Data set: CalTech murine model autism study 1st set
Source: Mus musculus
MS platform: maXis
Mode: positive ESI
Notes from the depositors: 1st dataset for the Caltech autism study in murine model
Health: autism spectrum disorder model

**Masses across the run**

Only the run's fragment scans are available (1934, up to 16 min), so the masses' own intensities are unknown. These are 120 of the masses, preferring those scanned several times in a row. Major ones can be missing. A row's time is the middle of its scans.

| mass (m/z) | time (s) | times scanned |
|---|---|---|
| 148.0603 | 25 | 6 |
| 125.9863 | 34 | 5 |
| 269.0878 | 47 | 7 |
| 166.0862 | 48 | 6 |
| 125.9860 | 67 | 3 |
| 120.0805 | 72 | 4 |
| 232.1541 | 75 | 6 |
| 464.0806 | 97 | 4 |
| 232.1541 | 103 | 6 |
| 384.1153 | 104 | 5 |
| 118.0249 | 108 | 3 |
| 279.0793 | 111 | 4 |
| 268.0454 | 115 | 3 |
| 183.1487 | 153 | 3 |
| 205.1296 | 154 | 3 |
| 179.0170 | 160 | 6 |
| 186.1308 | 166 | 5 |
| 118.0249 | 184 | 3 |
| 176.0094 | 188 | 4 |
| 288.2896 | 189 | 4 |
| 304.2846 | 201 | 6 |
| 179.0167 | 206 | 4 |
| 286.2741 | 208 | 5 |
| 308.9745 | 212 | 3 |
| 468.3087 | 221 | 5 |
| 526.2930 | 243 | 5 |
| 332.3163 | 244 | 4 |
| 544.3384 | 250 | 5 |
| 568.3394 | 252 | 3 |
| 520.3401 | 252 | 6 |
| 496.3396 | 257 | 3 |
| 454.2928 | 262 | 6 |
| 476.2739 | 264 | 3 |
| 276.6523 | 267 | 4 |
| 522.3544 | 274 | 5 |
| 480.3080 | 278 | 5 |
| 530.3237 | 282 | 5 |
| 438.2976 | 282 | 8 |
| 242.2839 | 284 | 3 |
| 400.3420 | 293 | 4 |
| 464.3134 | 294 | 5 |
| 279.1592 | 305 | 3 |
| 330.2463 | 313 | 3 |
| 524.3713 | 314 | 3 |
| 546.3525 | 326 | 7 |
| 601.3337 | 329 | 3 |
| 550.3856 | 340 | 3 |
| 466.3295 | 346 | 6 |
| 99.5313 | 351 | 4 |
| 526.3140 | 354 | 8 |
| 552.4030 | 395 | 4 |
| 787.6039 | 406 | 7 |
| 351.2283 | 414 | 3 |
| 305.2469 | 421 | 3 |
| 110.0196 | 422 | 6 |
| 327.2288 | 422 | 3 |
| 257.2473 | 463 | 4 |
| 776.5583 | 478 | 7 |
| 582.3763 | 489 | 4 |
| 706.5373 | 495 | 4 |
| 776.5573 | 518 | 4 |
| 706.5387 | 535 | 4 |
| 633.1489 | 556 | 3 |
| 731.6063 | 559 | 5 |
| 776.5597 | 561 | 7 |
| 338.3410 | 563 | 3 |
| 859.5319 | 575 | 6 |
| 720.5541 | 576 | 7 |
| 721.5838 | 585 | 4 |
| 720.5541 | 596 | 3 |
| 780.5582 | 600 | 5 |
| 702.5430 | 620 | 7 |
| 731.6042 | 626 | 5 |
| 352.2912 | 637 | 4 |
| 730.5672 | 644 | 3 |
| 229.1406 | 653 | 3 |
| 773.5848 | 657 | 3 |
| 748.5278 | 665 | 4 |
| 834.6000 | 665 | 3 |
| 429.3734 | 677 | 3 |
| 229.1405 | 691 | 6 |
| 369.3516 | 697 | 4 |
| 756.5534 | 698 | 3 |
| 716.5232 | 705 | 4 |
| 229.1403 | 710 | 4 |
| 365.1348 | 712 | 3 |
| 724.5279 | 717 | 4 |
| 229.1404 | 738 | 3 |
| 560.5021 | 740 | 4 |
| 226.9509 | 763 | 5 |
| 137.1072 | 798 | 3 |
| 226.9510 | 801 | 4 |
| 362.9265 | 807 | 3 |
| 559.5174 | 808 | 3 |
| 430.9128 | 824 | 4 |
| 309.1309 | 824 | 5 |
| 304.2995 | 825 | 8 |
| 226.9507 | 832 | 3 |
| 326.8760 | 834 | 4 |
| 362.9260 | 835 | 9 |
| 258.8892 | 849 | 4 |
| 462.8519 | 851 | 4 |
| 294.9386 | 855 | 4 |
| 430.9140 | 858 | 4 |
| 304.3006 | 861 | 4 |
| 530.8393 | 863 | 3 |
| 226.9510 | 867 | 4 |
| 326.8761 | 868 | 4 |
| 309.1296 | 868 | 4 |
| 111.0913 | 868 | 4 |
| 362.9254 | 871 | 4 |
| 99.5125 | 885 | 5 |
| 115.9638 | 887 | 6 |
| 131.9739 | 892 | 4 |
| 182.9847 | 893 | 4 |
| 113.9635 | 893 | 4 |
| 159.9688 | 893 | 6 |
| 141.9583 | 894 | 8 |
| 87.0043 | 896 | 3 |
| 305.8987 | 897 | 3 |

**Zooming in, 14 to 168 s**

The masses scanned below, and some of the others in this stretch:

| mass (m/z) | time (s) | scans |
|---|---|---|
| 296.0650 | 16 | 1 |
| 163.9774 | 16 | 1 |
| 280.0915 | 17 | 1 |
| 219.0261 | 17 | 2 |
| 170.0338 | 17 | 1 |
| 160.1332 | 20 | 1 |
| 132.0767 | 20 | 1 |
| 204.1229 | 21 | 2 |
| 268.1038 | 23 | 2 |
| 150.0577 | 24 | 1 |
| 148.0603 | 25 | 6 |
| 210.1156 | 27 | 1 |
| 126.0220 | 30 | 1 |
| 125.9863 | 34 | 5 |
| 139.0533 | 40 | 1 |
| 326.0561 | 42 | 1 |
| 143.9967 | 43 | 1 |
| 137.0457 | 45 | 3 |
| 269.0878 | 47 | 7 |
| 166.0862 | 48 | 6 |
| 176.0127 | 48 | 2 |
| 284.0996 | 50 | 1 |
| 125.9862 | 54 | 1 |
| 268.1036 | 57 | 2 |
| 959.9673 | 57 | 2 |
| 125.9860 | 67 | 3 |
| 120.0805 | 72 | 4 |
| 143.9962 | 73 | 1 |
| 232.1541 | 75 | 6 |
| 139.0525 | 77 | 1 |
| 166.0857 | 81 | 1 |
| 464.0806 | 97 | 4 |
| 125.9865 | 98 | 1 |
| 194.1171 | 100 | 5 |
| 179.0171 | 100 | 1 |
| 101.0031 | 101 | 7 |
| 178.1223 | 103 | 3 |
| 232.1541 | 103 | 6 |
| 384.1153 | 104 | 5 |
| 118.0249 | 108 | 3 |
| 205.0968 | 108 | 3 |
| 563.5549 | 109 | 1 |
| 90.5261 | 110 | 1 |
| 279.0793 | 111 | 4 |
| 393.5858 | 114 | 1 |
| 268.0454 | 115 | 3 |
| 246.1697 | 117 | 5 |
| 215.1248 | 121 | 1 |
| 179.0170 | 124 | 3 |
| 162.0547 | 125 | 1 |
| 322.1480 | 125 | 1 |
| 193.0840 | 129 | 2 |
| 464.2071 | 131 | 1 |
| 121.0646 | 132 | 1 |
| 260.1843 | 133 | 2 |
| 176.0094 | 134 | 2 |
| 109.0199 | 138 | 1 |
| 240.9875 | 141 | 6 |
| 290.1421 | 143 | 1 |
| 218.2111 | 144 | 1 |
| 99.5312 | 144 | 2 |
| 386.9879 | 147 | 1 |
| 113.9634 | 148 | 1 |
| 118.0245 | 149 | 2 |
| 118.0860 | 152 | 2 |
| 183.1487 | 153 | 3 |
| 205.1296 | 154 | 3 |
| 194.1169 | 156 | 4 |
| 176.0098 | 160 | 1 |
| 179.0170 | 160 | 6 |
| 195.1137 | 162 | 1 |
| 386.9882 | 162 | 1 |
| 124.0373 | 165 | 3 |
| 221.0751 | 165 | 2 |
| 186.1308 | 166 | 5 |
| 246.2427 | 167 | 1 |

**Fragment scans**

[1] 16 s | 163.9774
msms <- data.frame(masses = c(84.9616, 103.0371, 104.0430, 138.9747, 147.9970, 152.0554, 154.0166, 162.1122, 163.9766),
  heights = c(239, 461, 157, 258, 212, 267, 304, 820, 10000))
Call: Tentative composition C2H7KNO3S+. This ion alone may not settle the call.

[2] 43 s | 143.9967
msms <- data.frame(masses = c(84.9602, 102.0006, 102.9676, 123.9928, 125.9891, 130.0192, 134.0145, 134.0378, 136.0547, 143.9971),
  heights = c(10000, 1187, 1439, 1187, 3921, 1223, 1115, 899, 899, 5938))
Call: Reads as inorganic or metal-containing ion.

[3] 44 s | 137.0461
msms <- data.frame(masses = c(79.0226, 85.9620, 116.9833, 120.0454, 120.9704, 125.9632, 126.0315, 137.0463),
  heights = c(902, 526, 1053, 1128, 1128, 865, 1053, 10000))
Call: Tentative composition C5H5N4O+. This scan alone may not settle the call.

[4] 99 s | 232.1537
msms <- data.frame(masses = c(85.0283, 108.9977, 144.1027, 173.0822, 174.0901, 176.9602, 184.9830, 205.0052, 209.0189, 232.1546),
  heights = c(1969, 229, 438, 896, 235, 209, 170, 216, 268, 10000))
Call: Composition C11H22NO4+; not identified further.

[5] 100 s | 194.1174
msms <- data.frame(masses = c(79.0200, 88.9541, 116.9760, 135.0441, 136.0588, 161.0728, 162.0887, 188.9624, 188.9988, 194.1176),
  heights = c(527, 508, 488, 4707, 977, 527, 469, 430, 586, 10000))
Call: Tentative composition C11H16NO2+.
Peaks:
194.1176 precursor
135.0441 C8H7O2+ (C3H9N lost)

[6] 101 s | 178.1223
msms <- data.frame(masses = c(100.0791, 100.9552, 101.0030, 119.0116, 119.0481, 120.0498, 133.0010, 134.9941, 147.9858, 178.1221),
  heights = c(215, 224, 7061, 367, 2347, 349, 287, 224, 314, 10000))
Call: Tentative composition C11H16NO+. This scan alone may not settle the call.

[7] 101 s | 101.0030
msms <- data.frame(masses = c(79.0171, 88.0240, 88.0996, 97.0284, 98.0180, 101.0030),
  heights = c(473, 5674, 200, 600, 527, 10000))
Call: No confident formula. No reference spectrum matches.

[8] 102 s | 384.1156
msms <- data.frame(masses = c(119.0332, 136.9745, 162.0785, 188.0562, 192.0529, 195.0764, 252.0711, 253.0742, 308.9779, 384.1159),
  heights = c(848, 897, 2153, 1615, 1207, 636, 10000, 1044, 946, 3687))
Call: [M+H]+ of C14H17N5O8; probably S-N6-succinyladenosine, O=C(O)CC(Nc1ncnc2c1ncn2C1OC(CO)C(O)C1O)C(=O)O or a near isomer.
Peaks:
384.1159 precursor
195.0764 C9H11N2O3+
192.0529 C9H8N2O3+•
188.0562 C8H6N5O+
162.0785 C9H10N2O+•
119.0332 C4H7O4+
Candidates for C14H17N5O8 [M+H]+, with the chance of each:
S-N6-succinyladenosine, O=C(O)CC(Nc1ncnc2c1ncn2C1OC(CO)C(O)C1O)C(=O)O, p=0.43
something else, p=0.57

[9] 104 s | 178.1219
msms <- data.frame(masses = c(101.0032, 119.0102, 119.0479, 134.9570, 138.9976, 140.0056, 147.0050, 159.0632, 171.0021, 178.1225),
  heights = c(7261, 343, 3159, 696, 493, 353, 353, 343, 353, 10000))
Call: Tentative composition C11H16NO+. This scan alone may not settle the call.

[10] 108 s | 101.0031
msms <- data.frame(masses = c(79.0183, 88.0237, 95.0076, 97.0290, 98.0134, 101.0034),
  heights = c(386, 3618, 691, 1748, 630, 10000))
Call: No confident formula. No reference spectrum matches.

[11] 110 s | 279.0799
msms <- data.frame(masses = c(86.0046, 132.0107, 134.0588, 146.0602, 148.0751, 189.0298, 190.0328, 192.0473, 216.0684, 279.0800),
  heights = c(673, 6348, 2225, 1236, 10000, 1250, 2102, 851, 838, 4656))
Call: [M+H]+ of C13H14N2O3S; best candidate, uncertain: O=C(O)C1CSC(Cc2c[nH]c3ccc(O)cc23)N1.
Peaks:
279.0800 precursor
192.0473 C10H10NOS+ (C3H5NO2 lost)
189.0298 C9H5N2O3+ (C4H10S lost)
148.0751 C9H10NO+
146.0602 C9H8NO+
134.0588 C8H8NO+
132.0107 C4H6NO2S+
Candidates for C13H14N2O3S [M+H]+, with the chance of each:
O=C(O)C1CSC(Cc2c[nH]c3ccc(O)cc23)N1, p=0.65
something else, p=0.35

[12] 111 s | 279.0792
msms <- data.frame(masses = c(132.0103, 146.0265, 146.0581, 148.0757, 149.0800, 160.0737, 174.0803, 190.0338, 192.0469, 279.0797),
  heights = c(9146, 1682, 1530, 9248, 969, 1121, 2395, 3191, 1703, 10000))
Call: [M+H]+ of C13H14N2O3S; best candidate, uncertain: O=C(O)C1CSC(Cc2c[nH]c3ccc(O)cc23)N1.
Peaks:
279.0797 precursor
192.0469 C10H10NOS+ (C3H5NO2 lost)
148.0757 C9H10NO+
146.0265 C5H8NO2S+
132.0103 C4H6NO2S+
Candidates for C13H14N2O3S [M+H]+, with the chance of each:
O=C(O)C1CSC(Cc2c[nH]c3ccc(O)cc23)N1, p=0.66
something else, p=0.34

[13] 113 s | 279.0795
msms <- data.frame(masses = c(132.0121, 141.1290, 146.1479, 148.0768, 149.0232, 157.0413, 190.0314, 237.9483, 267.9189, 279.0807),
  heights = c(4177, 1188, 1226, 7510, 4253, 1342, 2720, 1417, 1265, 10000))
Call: Tentative composition C13H15N2O3S+.

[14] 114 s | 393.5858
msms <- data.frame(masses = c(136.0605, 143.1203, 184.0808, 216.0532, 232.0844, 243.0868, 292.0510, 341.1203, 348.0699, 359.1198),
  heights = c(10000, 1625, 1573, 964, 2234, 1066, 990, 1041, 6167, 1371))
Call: No confident formula. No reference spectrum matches.

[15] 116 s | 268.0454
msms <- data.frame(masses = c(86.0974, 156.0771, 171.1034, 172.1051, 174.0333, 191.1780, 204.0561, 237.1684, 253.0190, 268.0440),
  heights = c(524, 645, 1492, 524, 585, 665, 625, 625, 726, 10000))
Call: No confident formula. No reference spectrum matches.

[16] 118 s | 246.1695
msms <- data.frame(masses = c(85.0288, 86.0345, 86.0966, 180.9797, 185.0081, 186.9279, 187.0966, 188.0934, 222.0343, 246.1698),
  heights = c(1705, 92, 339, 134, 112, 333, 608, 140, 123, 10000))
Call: Composition C12H24NO4+; not identified further.
Peaks:
246.1698 precursor
187.0966 C9H15O4+ (C3H9N lost)
86.0966 C5H12N+
85.0288 C4H5O2+

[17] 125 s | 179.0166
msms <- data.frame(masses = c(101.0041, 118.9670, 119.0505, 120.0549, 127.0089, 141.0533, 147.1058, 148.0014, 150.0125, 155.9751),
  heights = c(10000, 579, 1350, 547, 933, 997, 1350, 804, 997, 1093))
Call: Tentative composition C4H12NaO2S2+. This scan alone may not settle the call.

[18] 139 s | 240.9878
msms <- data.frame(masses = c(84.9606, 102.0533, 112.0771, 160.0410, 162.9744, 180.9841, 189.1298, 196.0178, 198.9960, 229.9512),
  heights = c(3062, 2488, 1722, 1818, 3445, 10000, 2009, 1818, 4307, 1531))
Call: Reads as inorganic or metal-containing ion. This scan alone may not settle the call.

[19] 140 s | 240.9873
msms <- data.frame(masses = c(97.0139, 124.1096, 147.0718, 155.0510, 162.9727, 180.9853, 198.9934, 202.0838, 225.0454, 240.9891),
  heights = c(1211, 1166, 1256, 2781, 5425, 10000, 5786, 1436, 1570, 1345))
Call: Reads as inorganic or metal-containing ion. This scan alone may not settle the call.

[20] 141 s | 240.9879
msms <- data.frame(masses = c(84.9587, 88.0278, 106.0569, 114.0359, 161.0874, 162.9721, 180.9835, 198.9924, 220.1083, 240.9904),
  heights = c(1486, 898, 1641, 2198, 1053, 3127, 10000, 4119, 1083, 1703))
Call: Reads as inorganic or metal-containing ion. This scan alone may not settle the call.

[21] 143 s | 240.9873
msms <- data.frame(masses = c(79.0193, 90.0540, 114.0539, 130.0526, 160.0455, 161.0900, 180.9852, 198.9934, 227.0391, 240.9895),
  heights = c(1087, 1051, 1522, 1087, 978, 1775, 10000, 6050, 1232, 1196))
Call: Reads as inorganic or metal-containing ion. This scan alone may not settle the call.

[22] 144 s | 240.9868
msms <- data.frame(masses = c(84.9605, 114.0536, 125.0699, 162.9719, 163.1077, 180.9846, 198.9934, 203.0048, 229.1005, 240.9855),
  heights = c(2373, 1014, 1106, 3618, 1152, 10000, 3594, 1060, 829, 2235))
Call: Reads as inorganic or metal-containing ion. This scan alone may not settle the call.

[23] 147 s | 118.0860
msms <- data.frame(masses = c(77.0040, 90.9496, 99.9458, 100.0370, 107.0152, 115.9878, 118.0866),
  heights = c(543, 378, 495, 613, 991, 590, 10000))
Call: Tentative composition C5H12NO2+.

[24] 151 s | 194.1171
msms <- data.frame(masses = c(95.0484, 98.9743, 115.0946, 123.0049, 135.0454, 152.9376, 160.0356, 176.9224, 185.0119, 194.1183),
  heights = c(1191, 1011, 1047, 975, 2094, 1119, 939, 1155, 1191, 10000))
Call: Tentative composition C11H16NO2+. This scan alone may not settle the call.

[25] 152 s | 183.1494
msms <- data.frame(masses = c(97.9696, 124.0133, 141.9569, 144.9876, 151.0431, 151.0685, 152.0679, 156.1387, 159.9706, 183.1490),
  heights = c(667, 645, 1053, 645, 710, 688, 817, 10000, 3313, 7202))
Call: C10H19N2O+; most likely C10H18N2O as [M+H]+. No structure assigned. This scan alone may not settle the call.
Peaks:
183.1490 precursor
156.1387 C9H18NO+ (HCN lost)

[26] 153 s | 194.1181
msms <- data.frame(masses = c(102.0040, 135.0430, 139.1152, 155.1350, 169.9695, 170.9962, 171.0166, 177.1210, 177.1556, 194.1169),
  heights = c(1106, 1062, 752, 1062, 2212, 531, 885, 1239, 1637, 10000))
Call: Tentative composition C11H16NO2+. This scan alone may not settle the call.

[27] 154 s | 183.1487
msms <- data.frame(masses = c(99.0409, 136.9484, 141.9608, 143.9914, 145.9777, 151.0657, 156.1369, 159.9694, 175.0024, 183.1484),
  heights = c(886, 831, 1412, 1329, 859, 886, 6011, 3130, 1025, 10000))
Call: Composition C10H19N2O+; not identified further. This scan alone may not settle the call.

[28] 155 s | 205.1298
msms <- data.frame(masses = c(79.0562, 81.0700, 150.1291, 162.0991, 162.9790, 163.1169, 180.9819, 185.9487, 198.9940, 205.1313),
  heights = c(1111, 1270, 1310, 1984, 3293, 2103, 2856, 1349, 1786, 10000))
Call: Tentative composition C10H18N2NaO+. This ion alone may not settle the call. Much of the strong signal is not assigned to this ion.

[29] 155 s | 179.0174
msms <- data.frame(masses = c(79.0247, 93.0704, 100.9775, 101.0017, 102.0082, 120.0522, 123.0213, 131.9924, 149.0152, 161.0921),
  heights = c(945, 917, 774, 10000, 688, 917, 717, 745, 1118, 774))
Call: Tentative composition C4H12NaO2S2+. This scan alone may not settle the call.

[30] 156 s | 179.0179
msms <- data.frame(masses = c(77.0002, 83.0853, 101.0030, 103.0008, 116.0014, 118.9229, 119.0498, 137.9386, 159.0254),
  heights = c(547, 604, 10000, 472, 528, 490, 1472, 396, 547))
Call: Tentative composition C4H12NaO2S2+. This scan alone may not settle the call.
Peaks:
101.0030 C2H6NaOS+ (C2H6OS lost)

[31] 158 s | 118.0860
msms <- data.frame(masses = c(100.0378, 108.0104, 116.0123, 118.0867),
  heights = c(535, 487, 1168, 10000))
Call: Composition C5H12NO2+; not identified further.

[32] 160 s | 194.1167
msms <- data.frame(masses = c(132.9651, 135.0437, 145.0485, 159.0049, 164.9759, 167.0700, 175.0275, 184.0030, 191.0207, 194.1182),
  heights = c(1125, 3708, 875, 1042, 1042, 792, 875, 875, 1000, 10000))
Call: Tentative composition C11H16NO2+.

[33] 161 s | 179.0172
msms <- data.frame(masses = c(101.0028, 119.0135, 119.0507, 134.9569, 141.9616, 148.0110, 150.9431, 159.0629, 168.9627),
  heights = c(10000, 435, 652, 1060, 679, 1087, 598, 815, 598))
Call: Tentative composition C4H12NaO2S2+. This scan alone may not settle the call.
Peaks:
101.0028 C2H6NaOS+ (C2H6OS lost)

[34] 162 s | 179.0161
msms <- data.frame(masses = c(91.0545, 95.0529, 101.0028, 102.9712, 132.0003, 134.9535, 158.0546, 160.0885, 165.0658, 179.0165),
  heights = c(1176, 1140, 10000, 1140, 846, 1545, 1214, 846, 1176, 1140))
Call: Tentative composition C4H12NaO2S2+. This scan alone may not settle the call.
Peaks:
134.9535 CH4NaO2S2+ (C3H8 lost)
101.0028 C2H6NaOS+ (C2H6OS lost)

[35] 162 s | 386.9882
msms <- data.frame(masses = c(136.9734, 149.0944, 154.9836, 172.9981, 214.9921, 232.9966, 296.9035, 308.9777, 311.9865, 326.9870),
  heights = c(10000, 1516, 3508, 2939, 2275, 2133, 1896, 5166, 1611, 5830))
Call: [M+H]+ of C11H10Cl2F2N4O3S; best candidate, uncertain: Sulfentrazone, Cc1nn(-c2cc(NS(C)(=O)=O)c(Cl)cc2Cl)c(=O)n1C(F)F.
Peaks:
311.9865 C10H8Cl2F2N2O3+•
149.0944 C8H11N3+•
Candidates for C11H10Cl2F2N4O3S [M+H]+, with the chance of each:
Sulfentrazone, Cc1nn(-c2cc(NS(C)(=O)=O)c(Cl)cc2Cl)c(=O)n1C(F)F, p=0.58
something else, p=0.42

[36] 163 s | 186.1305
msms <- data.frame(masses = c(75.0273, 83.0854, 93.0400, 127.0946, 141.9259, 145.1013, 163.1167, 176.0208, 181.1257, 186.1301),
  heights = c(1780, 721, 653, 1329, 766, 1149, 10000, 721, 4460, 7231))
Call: Low-mass fragments fit 83.0854 C6H11+. No confident formula. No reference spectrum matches.

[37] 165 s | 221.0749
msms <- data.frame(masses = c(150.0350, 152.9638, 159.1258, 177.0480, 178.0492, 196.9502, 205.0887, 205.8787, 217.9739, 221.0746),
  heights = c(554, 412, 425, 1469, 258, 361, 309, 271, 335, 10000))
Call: [M+H]+ of C11H12N2OS; best candidate, uncertain: 2-(4-Morpholinyl)benzothiazole, c1ccc2sc(N3CCOCC3)nc2c1.

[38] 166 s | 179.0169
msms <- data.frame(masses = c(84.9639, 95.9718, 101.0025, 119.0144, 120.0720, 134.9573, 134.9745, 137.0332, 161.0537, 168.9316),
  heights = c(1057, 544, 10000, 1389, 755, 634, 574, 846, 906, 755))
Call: Composition C4H12NaO2S2+; not identified further. This scan alone may not settle the call.
Peaks:
101.0025 C2H6NaOS+ (C2H6OS lost)

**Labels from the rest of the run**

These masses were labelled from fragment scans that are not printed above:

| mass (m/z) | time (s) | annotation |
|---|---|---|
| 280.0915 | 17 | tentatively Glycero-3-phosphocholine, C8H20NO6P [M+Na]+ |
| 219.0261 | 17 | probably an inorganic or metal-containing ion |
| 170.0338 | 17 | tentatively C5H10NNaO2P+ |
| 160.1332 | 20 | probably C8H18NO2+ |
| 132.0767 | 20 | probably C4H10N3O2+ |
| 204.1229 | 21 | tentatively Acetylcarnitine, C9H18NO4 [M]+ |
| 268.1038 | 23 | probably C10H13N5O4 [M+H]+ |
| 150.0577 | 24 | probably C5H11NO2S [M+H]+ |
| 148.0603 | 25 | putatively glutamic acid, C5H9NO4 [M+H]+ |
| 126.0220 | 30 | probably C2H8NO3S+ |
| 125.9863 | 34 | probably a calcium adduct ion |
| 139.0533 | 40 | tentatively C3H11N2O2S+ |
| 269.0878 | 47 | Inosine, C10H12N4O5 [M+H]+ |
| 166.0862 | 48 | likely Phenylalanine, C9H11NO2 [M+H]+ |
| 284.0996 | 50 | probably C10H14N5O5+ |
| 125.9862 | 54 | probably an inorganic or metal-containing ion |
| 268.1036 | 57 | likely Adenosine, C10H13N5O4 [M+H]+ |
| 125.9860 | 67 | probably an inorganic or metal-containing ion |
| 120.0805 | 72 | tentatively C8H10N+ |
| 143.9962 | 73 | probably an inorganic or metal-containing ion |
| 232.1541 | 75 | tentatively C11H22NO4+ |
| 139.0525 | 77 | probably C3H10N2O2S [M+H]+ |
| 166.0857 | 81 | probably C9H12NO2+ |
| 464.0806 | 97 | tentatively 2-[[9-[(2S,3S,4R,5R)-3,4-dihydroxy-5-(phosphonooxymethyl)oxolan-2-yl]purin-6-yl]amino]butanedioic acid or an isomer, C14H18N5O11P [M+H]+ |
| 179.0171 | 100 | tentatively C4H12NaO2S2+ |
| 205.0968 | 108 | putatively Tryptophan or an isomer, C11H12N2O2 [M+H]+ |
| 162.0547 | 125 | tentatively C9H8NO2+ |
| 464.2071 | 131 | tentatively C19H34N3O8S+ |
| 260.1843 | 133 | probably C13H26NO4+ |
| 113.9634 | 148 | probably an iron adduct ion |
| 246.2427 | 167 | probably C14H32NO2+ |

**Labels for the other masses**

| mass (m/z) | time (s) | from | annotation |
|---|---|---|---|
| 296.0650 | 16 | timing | probably [M+K]+ of the molecule that gives 280.0915 (tentatively Glycero-3-phosphocholine) |
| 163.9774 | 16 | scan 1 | tentatively C2H7KNO3S+ |
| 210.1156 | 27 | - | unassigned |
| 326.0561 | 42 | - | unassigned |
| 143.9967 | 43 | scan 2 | probably an inorganic or metal-containing ion |
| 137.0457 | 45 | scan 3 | tentatively C5H5N4O+ |
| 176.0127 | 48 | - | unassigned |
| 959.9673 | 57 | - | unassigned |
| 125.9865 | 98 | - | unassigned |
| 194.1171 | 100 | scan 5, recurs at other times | tentatively C11H16NO2+ (perhaps background, or a peak's tail) |
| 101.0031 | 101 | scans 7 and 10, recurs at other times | unassigned (perhaps background, or a peak's tail) |
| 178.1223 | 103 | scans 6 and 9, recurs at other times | tentatively C11H16NO+ (perhaps background, or a peak's tail) |
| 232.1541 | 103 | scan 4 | probably C11H22NO4+ |
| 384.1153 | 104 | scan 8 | likely S-N6-succinyladenosine or an isomer, C14H17N5O8 [M+H]+ |
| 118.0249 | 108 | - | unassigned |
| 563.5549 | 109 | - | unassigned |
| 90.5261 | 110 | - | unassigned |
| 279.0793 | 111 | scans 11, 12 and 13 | tentatively O=C(O)C1CSC(Cc2c[nH]c3ccc(O)cc23)N1, C13H14N2O3S [M+H]+ |
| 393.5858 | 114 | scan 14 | unassigned |
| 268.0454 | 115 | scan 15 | unassigned |
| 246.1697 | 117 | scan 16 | C12H24NO4+ |
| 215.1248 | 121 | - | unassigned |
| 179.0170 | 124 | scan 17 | tentatively C4H12NaO2S2+ |
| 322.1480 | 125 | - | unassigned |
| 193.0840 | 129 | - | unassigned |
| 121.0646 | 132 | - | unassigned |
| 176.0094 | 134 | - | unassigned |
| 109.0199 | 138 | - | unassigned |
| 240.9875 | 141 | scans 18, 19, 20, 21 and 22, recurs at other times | probably an inorganic or metal-containing ion (perhaps background, or a peak's tail) |
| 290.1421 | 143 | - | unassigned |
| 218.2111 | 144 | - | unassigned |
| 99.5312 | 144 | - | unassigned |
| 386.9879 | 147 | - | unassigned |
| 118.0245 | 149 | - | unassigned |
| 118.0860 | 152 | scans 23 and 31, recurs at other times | tentatively C5H12NO2+ (perhaps background, or a peak's tail) |
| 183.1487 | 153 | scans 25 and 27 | probably C10H18N2O [M+H]+ |
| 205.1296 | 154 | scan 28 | tentatively C10H18N2NaO+ (the spectrum may be mixed) |
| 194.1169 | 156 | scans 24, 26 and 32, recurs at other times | tentatively C11H16NO2+ (perhaps background, or a peak's tail) |
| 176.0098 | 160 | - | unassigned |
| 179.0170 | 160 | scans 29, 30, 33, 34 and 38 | tentatively C4H12NaO2S2+ |
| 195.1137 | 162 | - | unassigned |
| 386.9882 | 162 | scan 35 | tentatively Sulfentrazone, C11H10Cl2F2N4O3S [M+H]+ |
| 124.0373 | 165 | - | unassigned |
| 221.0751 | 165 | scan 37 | tentatively 2-(4-Morpholinyl)benzothiazole, C11H12N2OS [M+H]+, usually a lab contaminant |
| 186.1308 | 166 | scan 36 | unassigned |

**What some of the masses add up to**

- At 17 s, 2 masses probably come from one molecule, tentatively Glycero-3-phosphocholine (C8H20NO6P): 280.0915 [M+Na]+ and 296.0650 [M+K]+.